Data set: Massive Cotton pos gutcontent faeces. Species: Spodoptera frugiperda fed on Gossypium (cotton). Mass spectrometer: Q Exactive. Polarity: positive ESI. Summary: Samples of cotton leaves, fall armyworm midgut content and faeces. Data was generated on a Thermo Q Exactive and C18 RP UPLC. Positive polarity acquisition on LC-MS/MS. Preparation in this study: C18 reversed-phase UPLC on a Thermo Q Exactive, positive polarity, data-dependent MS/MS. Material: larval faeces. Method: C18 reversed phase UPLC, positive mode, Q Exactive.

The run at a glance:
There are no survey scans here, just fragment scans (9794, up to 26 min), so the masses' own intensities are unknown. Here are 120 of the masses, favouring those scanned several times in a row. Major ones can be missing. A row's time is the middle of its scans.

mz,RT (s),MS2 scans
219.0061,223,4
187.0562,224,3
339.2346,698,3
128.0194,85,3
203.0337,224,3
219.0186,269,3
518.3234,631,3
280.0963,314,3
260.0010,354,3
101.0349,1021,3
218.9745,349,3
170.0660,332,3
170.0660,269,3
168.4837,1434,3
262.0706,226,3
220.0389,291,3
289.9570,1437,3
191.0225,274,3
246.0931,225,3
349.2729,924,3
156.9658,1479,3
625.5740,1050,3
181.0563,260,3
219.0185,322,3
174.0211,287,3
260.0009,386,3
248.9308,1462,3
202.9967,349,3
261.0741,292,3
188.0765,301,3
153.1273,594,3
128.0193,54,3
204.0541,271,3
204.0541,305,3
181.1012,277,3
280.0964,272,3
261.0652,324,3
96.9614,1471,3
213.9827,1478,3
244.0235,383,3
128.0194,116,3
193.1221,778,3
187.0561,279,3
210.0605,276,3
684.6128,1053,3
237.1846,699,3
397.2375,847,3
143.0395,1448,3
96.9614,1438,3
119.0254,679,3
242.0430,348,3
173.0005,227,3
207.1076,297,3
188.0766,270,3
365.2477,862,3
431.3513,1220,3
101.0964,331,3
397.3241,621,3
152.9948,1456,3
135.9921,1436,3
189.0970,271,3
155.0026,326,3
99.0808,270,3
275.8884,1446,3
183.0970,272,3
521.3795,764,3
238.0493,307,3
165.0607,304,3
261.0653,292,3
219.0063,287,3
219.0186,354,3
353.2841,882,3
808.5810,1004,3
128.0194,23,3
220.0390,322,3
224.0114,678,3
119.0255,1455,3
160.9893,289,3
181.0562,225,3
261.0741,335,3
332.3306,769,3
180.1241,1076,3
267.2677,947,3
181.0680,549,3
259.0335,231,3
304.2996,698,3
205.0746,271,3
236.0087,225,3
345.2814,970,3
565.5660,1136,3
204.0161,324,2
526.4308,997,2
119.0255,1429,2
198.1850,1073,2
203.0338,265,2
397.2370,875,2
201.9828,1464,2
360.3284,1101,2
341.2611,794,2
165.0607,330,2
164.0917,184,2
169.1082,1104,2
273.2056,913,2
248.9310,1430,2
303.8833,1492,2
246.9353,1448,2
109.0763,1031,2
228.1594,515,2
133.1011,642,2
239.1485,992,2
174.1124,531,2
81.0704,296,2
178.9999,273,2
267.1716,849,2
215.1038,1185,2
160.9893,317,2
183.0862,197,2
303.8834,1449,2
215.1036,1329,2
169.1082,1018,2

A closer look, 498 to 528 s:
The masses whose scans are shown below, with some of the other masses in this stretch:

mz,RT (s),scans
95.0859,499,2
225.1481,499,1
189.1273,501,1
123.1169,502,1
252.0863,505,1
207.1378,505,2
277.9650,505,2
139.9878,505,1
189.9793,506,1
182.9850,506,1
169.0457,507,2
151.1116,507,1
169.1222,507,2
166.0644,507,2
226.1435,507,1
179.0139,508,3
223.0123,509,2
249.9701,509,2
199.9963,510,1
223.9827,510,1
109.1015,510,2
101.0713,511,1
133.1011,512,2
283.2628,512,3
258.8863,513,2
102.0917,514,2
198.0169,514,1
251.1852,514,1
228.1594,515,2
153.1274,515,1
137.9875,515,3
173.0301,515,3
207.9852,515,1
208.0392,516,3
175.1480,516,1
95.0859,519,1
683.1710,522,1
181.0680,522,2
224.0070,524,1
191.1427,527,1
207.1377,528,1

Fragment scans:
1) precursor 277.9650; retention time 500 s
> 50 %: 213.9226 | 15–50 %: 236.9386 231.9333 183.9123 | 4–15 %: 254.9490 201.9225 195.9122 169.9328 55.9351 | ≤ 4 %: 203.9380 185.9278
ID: Reads as inorganic or metal-containing ion. Confidence 0.80.

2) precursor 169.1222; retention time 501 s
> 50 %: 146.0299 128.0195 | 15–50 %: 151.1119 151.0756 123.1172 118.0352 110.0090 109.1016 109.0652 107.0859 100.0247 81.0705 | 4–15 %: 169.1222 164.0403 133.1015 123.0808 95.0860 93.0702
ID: Ion C10H17O2+, likely [M+H]+ of C10H16O2; structure open. Some main peaks are unassigned, so the spectrum may be mixed.

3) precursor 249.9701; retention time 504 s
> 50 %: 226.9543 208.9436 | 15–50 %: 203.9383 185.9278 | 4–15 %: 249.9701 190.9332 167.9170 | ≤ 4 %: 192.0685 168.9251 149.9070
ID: Reads as inorganic or metal-containing ion. Confidence 0.80.

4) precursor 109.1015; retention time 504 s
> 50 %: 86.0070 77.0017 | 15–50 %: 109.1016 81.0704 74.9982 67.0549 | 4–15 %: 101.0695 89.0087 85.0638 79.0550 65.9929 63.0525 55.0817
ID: Best ion formula, uncertain: C8H13+. Possibly formed in the source. Some main peaks are unassigned, so the spectrum may be mixed.

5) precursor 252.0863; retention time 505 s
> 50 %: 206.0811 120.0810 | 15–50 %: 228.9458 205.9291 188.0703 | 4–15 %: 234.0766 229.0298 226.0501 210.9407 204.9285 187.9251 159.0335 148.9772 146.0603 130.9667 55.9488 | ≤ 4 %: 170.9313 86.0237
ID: Likely n-carboxyacetyl-d-phenylalanine, O=C(O)CC(=O)NC(Cc1ccccc1)C(=O)O (C12H13NO5, [M+H]+). Confidence 0.71. Likely class: Carboxylic acids and derivatives.
Structure candidates for C12H13NO5 [M+H]+, most likely first:
- n-carboxyacetyl-d-phenylalanine, O=C(O)CC(=O)NC(Cc1ccccc1)C(=O)O: 71%
- other: 29%
Annotated peaks:
- 120.0810 C8H10N+ phenylalanine immonium
- 146.0603 C9H8NO+
- 188.0703 C11H10NO2+ loss of CH2O2 + H2O
- 206.0811 C11H12NO3+ loss of CH2O2
- 234.0766 C12H12NO4+ loss of H2O

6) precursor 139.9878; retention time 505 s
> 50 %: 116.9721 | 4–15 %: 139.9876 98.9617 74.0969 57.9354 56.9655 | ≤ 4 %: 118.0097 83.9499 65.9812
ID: Reads as inorganic or metal-containing ion. This scan alone may not settle the call. Confidence 0.78.

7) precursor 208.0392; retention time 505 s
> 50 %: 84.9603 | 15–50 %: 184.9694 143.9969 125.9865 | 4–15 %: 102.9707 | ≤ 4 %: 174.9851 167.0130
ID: Probably not a sample metabolite as such: calcium adduct ion, CaC7H10N3O2+. Confidence 0.66.

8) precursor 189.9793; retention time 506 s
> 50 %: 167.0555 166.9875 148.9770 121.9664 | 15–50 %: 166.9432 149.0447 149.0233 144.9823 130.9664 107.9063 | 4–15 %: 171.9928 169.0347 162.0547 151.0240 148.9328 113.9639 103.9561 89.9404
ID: Reads as inorganic or metal-containing ion. Confidence 0.80.

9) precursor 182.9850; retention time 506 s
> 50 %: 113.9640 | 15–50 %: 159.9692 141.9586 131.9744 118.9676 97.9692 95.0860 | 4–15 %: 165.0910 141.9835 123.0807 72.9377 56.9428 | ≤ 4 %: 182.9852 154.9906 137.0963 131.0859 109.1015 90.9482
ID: Reads as inorganic or metal-containing ion. Confidence 0.80.

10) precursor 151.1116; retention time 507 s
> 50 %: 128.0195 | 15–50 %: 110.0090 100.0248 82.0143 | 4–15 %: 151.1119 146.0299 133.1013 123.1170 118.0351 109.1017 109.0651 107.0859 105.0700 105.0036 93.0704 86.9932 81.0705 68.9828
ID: Ion C10H15O+, likely [M+H]+ of C10H14O; structure open. Some main peaks are unassigned, so the spectrum may be mixed.

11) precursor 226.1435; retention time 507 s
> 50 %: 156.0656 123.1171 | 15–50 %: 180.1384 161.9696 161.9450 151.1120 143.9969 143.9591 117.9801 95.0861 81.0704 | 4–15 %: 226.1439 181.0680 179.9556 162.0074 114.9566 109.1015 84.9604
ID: Best ion formula, uncertain: C12H20NO3+. Confidence 0.65.
Annotated peaks:
- 81.0704 C6H9+
- 95.0861 C7H11+
- 109.1015 C8H13+
- 123.1171 C9H15+
- 151.1120 C10H15O+ loss of C2H5NO2
- 156.0656 C7H10NO3+ loss of C5H10
- 180.1384 C11H18NO+ loss of CH2O2
- 226.1439 precursor

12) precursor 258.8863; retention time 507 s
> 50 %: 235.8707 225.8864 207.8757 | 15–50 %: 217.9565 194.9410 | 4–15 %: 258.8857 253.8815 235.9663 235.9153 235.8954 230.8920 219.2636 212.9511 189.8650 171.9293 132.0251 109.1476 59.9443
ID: Probably not a sample metabolite as such: iron adduct ion, Fe2C4H5NO5+. Confidence 0.76.

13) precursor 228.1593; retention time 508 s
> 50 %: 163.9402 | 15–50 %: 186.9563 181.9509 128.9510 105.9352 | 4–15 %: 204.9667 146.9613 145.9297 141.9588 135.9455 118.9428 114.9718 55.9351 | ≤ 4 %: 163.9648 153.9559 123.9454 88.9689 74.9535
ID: Reads as inorganic or metal-containing ion. Confidence 0.80.

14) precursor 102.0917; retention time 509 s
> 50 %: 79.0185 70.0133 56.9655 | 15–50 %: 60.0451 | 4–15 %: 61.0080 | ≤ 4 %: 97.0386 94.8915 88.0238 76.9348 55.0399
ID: Best ion formula, uncertain: C5H12NO+. Possibly formed in the source. Some main peaks are unassigned, so the spectrum may be mixed.

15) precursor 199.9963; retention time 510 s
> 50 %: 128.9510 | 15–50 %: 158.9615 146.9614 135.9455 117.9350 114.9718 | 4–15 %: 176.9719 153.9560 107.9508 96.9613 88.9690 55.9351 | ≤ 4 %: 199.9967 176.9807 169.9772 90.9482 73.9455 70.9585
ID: Reads as inorganic or metal-containing ion. Confidence 0.80.

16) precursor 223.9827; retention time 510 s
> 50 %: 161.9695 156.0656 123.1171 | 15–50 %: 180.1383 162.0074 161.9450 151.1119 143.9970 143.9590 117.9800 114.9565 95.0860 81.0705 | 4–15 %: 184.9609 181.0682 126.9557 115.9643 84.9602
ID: No confident formula. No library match.

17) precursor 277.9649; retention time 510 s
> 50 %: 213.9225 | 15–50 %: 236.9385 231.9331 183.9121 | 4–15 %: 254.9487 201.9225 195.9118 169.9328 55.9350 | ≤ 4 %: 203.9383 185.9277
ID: Reads as inorganic or metal-containing ion. Confidence 0.80.

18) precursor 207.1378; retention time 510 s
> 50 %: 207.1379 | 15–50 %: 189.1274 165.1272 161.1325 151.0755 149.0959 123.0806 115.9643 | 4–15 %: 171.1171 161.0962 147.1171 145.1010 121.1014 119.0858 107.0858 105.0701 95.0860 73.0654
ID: Ion C13H19O2+, likely [M+H]+ of C13H18O2; structure open. Confidence 0.70.
Structure candidates for C13H18O2 [M+H]+, most likely first:
- 4-Oxo-b-ionone, CC(=O)C=CC1=C(C)C(=O)CCC1(C)C: 10%
- CC(=O)CC=C1C(C(C)=O)=CCC1(C)C: 4%
- CC(=O)C=C=C1C(C)CC(=O)CC1(C)C (in silico): 3%
- other: 83%
Annotated peaks:
- 73.0654 C4H9O+
- 95.0860 C7H11+
- 105.0701 C8H9+
- 107.0858 C8H11+
- 119.0858 C9H11+ loss of C4H8O2
- 121.1014 C9H13+ loss of C4H6O2
- 123.0806 C8H11O+ loss of C5H8O
- 145.1010 C11H13+ loss of C2H6O2
- 147.1171 C11H15+ loss of C2H4O2
- 149.0959 C10H13O+ loss of C3H6O
- 151.0755 C9H11O2+ loss of C4H8
- 161.0962 C11H13O+ loss of C2H6O
- 161.1325 C12H17+ loss of CH2O2
- 165.1272 C11H17O+ loss of C2H2O
- 171.1171 C13H15+ loss of 2 H2O
- 189.1274 C13H17O+ loss of H2O
- 207.1379 precursor

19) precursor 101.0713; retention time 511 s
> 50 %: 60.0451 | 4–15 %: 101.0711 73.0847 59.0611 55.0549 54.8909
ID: Best ion formula, uncertain: C4H9N2O+. Confidence 0.69.
Annotated peaks:
- 59.0611 C2H7N2+ loss of C2H2O
- 60.0451 C2H6NO+ loss of C2H3N
- 101.0711 precursor

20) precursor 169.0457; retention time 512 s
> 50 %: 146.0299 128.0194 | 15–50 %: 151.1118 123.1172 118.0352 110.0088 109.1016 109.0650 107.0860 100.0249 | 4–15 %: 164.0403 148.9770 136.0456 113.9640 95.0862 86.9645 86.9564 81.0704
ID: No confident formula. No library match.

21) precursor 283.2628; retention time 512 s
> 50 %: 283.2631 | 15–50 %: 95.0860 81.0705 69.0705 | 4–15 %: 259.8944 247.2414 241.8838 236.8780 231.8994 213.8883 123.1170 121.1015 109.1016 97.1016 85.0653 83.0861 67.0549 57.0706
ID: Ion C18H35O2+, likely [M+H]+ of C18H34O2; structure open. Confidence 0.71.
Annotated peaks:
- 57.0706 C4H9+
- 67.0549 C5H7+
- 69.0705 C5H9+
- 81.0705 C6H9+
- 83.0861 C6H11+
- 85.0653 C5H9O+
- 95.0860 C7H11+
- 97.1016 C7H13+
- 109.1016 C8H13+
- 121.1015 C9H13+
- 123.1170 C9H15+
- 283.2631 precursor

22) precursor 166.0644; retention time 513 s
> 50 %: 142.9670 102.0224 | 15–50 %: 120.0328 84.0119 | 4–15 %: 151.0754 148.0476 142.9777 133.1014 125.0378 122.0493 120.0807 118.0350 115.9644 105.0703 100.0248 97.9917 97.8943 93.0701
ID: Low-mass fragments fit 105.0703 C8H9+, 93.0701 C7H9+. No confident formula. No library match.

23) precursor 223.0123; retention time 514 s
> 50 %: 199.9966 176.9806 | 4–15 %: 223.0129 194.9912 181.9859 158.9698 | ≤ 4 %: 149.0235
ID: Reads as metal adduct ion. Confidence 0.66.

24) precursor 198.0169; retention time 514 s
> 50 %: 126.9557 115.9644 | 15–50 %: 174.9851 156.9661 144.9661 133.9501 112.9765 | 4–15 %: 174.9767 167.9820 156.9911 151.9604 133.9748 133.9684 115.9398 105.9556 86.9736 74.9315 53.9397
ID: Reads as inorganic or metal-containing ion. Confidence 0.80.

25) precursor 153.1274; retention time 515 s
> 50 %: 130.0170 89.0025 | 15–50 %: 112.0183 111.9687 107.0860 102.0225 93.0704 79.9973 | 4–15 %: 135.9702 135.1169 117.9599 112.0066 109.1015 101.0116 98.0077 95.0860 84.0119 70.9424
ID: Ion C10H17O+, likely [M+H]+ of C10H16O; structure open.

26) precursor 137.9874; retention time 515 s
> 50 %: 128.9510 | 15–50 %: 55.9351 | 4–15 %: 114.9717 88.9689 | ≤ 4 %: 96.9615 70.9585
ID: Reads as inorganic or metal-containing ion. Confidence 0.80.

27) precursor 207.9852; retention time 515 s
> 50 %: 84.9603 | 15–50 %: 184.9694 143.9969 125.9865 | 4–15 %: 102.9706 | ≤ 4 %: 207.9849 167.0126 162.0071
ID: Reads as inorganic or metal-containing ion. Confidence 0.80.

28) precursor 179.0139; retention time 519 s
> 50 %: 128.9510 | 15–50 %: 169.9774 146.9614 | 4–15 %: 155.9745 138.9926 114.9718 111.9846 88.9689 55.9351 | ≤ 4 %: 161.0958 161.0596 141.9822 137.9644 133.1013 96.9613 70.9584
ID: Reads as inorganic or metal-containing ion. Confidence 0.80.

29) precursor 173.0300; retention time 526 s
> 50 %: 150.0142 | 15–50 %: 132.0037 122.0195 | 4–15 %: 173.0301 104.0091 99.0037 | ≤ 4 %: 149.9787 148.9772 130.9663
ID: Reads as inorganic or metal-containing ion. This scan alone may not settle the call. Confidence 0.78.

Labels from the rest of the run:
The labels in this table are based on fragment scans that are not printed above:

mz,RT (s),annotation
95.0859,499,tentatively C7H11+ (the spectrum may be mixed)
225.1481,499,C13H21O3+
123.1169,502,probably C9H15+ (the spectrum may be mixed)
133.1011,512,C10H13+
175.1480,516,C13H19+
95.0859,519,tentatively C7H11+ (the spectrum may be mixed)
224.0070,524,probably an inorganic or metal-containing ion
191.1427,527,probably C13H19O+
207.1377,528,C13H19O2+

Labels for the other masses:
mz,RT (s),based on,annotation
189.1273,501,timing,probably [M+H-H2O]+ of the molecule that gives 207.1378 (C13H18O2)
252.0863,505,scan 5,"likely n-carboxyacetyl-d-phenylalanine, C12H13NO5 [M+H]+"
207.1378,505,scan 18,probably C13H18O2 [M+H]+
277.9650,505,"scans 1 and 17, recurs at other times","probably an inorganic or metal-containing ion (perhaps background, or a peak's tail)"
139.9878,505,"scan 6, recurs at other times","probably an inorganic or metal-containing ion (perhaps background, or a peak's tail)"
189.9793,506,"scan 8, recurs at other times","probably an inorganic or metal-containing ion (perhaps background, or a peak's tail)"
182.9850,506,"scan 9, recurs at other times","probably an inorganic or metal-containing ion (perhaps background, or a peak's tail)"
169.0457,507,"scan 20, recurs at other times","unknown (perhaps background, or a peak's tail)"
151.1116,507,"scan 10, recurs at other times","probably C10H14O [M+H]+ (the spectrum may be mixed) (perhaps background, or a peak's tail)"
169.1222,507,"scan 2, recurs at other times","probably C10H16O2 [M+H]+ (the spectrum may be mixed) (perhaps background, or a peak's tail)"
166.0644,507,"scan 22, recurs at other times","unknown (perhaps background, or a peak's tail)"
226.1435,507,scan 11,tentatively C12H20NO3+
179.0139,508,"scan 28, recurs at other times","probably an inorganic or metal-containing ion (perhaps background, or a peak's tail)"
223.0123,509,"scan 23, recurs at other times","probably a metal adduct ion (perhaps background, or a peak's tail)"
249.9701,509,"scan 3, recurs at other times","probably an inorganic or metal-containing ion (perhaps background, or a peak's tail)"
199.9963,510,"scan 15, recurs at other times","probably an inorganic or metal-containing ion (perhaps background, or a peak's tail)"
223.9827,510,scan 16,unknown
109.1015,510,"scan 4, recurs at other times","tentatively C8H13+ (the spectrum may be mixed) (perhaps background, or a peak's tail)"
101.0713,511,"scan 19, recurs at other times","tentatively C4H9N2O+ (perhaps background, or a peak's tail)"
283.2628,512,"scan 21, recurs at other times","probably C18H34O2 [M+H]+ (perhaps background, or a peak's tail)"
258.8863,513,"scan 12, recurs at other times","probably an iron adduct ion (perhaps background, or a peak's tail)"
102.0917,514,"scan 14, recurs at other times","tentatively C5H12NO+ (the spectrum may be mixed) (perhaps background, or a peak's tail)"
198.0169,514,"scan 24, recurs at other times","probably an inorganic or metal-containing ion (perhaps background, or a peak's tail)"
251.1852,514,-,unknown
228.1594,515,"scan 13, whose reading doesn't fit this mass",unknown
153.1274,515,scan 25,probably C10H16O [M+H]+
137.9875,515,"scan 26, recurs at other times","probably an inorganic or metal-containing ion (perhaps background, or a peak's tail)"
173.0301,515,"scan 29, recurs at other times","probably an inorganic or metal-containing ion (perhaps background, or a peak's tail)"
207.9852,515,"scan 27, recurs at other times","probably an inorganic or metal-containing ion (perhaps background, or a peak's tail)"
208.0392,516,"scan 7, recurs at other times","probably a calcium adduct ion (perhaps background, or a peak's tail)"
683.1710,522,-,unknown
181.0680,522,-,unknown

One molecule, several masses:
- At 505 s, 2 masses probably come from one molecule, C13H18O2: 207.1378 [M+H]+ and 189.1273 [M+H-H2O]+.